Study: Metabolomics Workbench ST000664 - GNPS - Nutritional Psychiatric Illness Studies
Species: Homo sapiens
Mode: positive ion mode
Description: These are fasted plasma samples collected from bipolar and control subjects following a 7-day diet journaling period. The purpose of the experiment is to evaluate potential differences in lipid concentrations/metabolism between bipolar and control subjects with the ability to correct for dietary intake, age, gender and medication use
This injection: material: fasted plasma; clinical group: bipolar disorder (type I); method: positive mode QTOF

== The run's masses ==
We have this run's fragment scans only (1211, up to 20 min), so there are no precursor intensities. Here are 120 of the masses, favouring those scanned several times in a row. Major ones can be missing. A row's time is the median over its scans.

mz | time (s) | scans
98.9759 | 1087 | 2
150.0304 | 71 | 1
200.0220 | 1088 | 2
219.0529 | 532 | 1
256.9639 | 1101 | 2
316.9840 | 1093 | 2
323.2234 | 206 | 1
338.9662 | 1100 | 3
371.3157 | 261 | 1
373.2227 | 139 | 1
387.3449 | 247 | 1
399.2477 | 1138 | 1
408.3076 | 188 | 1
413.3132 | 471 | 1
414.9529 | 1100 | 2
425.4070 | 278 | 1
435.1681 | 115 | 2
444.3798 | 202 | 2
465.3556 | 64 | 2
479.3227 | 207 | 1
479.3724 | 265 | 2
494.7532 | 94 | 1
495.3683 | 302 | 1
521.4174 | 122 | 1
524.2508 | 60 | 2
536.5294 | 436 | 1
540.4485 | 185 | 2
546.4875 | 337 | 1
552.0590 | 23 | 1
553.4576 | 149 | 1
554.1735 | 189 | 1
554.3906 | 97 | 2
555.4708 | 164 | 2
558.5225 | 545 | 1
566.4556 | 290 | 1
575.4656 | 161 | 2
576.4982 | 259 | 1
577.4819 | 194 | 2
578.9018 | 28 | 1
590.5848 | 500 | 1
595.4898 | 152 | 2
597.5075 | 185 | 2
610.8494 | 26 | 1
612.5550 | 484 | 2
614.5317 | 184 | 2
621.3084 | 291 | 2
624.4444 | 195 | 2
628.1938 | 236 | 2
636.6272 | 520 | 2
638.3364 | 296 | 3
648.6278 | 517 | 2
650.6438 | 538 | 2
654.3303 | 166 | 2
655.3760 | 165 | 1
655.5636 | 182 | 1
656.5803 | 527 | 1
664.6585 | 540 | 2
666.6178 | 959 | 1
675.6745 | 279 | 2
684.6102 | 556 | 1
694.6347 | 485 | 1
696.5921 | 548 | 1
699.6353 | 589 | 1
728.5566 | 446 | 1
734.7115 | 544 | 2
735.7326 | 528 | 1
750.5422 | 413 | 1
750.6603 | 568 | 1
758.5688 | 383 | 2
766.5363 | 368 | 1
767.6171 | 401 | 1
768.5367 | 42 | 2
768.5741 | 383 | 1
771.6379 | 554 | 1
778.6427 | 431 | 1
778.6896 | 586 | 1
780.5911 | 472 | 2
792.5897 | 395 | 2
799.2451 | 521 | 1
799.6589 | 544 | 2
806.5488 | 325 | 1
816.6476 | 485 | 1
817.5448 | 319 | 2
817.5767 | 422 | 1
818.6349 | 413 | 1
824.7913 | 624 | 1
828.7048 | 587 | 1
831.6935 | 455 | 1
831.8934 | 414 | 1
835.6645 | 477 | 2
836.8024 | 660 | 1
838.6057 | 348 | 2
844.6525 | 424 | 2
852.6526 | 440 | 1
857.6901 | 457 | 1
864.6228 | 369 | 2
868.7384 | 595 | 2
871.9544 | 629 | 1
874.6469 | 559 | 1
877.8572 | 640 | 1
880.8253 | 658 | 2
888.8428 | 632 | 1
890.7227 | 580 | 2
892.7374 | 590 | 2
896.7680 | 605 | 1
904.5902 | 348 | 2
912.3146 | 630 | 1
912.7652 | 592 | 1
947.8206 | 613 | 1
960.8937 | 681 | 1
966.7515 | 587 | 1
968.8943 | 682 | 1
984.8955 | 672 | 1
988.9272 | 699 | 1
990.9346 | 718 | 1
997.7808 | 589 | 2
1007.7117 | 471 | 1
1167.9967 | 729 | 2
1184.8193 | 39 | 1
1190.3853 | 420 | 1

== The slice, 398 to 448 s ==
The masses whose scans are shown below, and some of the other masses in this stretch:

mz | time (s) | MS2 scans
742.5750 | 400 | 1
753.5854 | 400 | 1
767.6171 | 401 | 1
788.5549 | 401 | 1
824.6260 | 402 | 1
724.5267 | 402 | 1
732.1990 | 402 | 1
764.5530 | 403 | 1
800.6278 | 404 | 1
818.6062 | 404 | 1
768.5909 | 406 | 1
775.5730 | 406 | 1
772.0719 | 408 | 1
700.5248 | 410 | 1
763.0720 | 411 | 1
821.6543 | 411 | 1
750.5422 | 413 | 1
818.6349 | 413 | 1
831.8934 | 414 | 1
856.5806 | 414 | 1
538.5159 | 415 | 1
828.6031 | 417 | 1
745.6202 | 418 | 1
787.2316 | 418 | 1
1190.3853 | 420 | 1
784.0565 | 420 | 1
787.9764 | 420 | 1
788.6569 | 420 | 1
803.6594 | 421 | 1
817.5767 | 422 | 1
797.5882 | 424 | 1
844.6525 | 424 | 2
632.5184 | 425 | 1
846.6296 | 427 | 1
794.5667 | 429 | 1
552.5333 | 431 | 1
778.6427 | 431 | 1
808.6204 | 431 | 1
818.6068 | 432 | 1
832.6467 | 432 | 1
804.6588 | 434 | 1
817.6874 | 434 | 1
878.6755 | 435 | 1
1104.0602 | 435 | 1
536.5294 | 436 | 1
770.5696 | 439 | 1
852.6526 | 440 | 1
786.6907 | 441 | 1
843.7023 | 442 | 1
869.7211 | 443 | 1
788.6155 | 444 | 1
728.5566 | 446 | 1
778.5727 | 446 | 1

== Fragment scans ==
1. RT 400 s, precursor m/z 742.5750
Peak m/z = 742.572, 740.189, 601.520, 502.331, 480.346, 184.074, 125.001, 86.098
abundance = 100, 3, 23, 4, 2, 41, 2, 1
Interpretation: Peaks explained: 601.520 C39H69O4+, 502.331 C26H49NO6P+, 184.074 C5H15NO4P+. Level 3: PC O-34:3 | C42H80NO7P | [M+H]+. Only the total of carbons and double bonds is known.

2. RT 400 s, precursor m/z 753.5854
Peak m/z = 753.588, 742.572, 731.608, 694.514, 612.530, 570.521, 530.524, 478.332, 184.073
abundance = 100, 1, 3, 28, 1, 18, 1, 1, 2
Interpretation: Precursor loses C3H9N to 694.514. Probably SM 36:1;O2, C41H83N2O6P, as [M+Na]+.

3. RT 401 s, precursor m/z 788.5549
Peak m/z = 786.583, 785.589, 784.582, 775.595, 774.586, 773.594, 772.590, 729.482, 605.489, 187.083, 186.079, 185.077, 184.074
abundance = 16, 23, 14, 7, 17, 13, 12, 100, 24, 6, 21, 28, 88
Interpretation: Precursor loses C3H9N to 729.482. Probably PC O-36:5, C44H80NO7P, as [M+Na]+. Another ion of the same compound would help confirm this.

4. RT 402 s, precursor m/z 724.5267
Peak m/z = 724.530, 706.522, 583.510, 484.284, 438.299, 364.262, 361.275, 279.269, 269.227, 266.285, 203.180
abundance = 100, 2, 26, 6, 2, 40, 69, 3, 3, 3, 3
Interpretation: Precursor loses C2H8NO4P to 583.510. Tentatively the lipid PE O-36:5 (C41H74NO7P, [M+H]+).

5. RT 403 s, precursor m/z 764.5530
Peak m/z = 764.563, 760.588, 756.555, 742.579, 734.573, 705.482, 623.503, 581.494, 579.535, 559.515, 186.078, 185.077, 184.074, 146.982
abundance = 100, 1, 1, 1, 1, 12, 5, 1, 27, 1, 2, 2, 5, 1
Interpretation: Elutes with scan 1, and the two masses fit one molecule, C42H80NO7P, as [M+H]+ there and [M+Na]+ here. Precursor loses C3H9N to 705.482. Probably PC O-34:3, C42H80NO7P, as [M+Na]+. Another ion of the same compound would help confirm this.

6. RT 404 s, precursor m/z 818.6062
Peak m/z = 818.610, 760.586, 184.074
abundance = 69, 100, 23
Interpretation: Composition C48H85NO7P+; not identified further. This scan alone may not settle the call. Much of the strong signal is not assigned to this ion.

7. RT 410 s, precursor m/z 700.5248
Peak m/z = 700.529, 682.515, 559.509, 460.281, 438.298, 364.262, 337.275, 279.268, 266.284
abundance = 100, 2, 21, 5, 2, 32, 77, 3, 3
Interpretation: Precursor loses C2H8NO4P to 559.509. Fragments: 559.509 C37H67O3+, 460.281 C23H43NO6P+, 337.275 C21H37O3+. Tentatively the lipid PE O-34:3 (C39H74NO7P, [M+H]+).

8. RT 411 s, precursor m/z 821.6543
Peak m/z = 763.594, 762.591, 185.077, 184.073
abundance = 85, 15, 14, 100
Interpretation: Probably SM 43:5;O2, C48H89N2O6P, as [M+H]+.

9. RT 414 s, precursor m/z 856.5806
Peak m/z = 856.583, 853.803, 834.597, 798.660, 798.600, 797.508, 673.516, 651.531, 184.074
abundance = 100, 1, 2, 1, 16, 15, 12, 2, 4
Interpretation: Precursor loses C3H9N to 797.508. Composition C48H84NNaO8P+; not identified further. Likely class: Glycerophospholipids.

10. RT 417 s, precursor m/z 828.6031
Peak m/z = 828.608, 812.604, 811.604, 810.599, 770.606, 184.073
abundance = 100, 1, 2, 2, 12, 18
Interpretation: Tentatively the lipid PC 38:3;O (C46H86NO9P, [M+H]+).

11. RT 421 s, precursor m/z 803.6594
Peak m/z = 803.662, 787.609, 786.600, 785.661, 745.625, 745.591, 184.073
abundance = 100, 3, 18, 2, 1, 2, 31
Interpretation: Fragment formulas: 745.591 C41H82N2O7P+, 184.073 C5H15NO4P+. C45H92N2O7P+; most likely C45H91N2O7P as [M+H]+. No structure assigned.

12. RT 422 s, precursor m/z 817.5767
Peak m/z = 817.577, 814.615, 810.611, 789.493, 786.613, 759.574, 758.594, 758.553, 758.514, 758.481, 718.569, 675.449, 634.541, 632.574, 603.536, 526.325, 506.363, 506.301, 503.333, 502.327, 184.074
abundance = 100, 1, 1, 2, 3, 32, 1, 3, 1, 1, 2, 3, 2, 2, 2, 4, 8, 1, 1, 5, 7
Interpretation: Tentatively the lipid PC 36:3;O2 (C44H82NO10P, [M+H]+). The selected precursor is its M+1 isotope peak.

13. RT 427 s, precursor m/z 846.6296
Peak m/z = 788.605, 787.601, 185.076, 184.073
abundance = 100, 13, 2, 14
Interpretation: Tentatively the lipid PC O-42:7 (C50H88NO7P, [M+H]+). This scan alone may not settle the call.

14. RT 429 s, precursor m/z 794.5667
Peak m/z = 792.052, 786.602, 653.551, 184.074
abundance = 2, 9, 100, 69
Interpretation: Precursor loses C2H8NO4P to 653.551. Tentative composition C45H81NO8P+. Likely class: Glycerophospholipids.

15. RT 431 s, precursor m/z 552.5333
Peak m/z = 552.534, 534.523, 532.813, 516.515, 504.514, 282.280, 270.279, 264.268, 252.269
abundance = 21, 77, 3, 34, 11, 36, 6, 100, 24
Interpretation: Fragments are those of a ceramide. Mass fits Cer 18:1;O2/17:0, C35H69NO3, as [M+H]+. Double-bond positions are not determined.

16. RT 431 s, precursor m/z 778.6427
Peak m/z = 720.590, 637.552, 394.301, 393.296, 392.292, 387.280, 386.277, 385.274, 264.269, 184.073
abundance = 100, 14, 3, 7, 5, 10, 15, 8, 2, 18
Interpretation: Tentatively the lipid SM 37:1;O3 (C42H85N2O7P, [M+NH4]+). This scan alone may not settle the call.

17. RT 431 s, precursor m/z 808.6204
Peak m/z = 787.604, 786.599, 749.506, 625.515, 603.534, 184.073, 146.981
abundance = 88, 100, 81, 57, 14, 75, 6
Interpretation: Tentative composition C45H88NNaO7P+. Another ion of the same compound would help confirm this.

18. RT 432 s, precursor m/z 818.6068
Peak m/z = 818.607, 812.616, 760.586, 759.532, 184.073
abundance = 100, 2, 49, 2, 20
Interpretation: Assigned ions: 759.532 C45H76O7P+, 184.073 C5H15NO4P+. Tentative composition C48H85NO7P+.

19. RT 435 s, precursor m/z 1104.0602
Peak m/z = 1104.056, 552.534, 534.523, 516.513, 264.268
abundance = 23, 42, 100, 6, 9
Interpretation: Appears at about the same time as scan 15, and the two masses fit one molecule, C35H69NO3, as [M+H]+ there and [2M+H]+ here. The ion is then C70H139N2O6+.

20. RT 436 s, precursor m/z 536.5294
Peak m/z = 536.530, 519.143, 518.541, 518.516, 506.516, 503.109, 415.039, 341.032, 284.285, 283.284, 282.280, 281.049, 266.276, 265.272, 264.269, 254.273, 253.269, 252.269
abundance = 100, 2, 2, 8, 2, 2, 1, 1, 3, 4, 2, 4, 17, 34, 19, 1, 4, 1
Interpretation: Tentative composition C35H68NO2+. The selected precursor is its M+2 isotope peak.

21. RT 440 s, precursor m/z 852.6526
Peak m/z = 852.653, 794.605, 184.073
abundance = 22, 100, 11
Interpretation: C49H91NO8P+; most likely C49H90NO8P as [M+H]+. No structure assigned. This scan alone may not settle the call.

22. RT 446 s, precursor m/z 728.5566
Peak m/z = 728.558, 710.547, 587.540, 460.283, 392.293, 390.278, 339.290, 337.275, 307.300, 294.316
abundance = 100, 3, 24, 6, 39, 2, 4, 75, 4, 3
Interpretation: Precursor loses C2H8NO4P to 587.540. Tentatively the lipid PE O-36:3 (C41H78NO7P, [M+H]+).

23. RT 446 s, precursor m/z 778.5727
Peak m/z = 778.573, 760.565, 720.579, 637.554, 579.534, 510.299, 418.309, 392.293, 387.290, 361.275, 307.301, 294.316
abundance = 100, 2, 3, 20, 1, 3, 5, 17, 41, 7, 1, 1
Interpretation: Precursor loses C2H8NO4P to 637.554. Tentatively the lipid PE O-40:6 (C45H80NO7P, [M+H]+).

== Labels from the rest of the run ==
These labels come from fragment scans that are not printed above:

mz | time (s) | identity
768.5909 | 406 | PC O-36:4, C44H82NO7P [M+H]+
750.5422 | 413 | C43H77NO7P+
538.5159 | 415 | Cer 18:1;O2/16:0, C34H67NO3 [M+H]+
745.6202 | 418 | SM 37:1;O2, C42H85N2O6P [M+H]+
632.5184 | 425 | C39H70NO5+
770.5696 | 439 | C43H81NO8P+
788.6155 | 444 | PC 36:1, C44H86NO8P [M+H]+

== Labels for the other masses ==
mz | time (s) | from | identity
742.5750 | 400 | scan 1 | PC O-34:3, C42H80NO7P [M+H]+
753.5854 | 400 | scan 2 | likely SM 36:1;O2, C41H83N2O6P [M+Na]+
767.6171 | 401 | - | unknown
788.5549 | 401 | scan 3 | likely PC O-36:5, C44H80NO7P [M+Na]+
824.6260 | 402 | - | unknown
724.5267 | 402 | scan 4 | tentatively PE O-36:5, C41H74NO7P [M+H]+
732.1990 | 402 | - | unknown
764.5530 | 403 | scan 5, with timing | probably [M+Na]+ of the molecule that gives 742.5750 (PC O-34:3)
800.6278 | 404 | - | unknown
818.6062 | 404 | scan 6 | probably C48H85NO7P+ (the spectrum may be mixed)
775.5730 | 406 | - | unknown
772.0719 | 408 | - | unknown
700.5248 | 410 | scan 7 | tentatively PE O-34:3, C39H74NO7P [M+H]+
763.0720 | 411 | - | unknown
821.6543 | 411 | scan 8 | likely SM 43:5;O2, C48H89N2O6P [M+H]+
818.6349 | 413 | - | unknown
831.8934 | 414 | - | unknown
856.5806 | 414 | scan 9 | C48H84NNaO8P+
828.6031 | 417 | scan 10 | tentatively PC 38:3;O, C46H86NO9P [M+H]+
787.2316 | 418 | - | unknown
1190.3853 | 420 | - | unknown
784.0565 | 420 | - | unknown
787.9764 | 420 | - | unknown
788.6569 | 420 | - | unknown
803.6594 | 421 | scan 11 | probably C45H91N2O7P [M+H]+
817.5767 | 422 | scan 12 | perhaps an isotope peak of C44H83NO10P+
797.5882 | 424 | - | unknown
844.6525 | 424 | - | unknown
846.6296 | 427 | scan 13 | tentatively PC O-42:7, C50H88NO7P [M+H]+
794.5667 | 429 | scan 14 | tentatively C45H81NO8P+
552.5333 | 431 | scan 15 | Cer 18:1;O2/17:0, C35H69NO3 [M+H]+
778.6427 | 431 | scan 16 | tentatively SM 37:1;O3, C42H85N2O7P [M+NH4]+
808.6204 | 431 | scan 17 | tentatively C45H88NNaO7P+
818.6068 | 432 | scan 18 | tentatively C48H85NO7P+
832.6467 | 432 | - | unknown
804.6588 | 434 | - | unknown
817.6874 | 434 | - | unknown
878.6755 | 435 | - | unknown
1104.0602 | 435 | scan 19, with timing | probably [2M+H]+ of the molecule that gives 552.5333 (Cer 18:1;O2/17:0)
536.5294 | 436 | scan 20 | perhaps an isotope peak of C35H68NO2+
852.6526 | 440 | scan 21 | probably C49H90NO8P [M+H]+
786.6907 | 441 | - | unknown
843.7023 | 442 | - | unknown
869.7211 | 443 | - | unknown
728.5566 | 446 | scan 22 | tentatively PE O-36:3, C41H78NO7P [M+H]+
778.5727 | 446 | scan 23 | tentatively PE O-40:6, C45H80NO7P [M+H]+

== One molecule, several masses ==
- At 400 s, 2 masses probably come from one molecule, PC O-34:3 (C42H80NO7P): 742.5750 [M+H]+ and 764.5530 [M+Na]+.
- At 431 s, 2 masses probably come from one molecule, Cer 18:1;O2/17:0 (C35H69NO3): 552.5333 [M+H]+ and 1104.0602 [2M+H]+.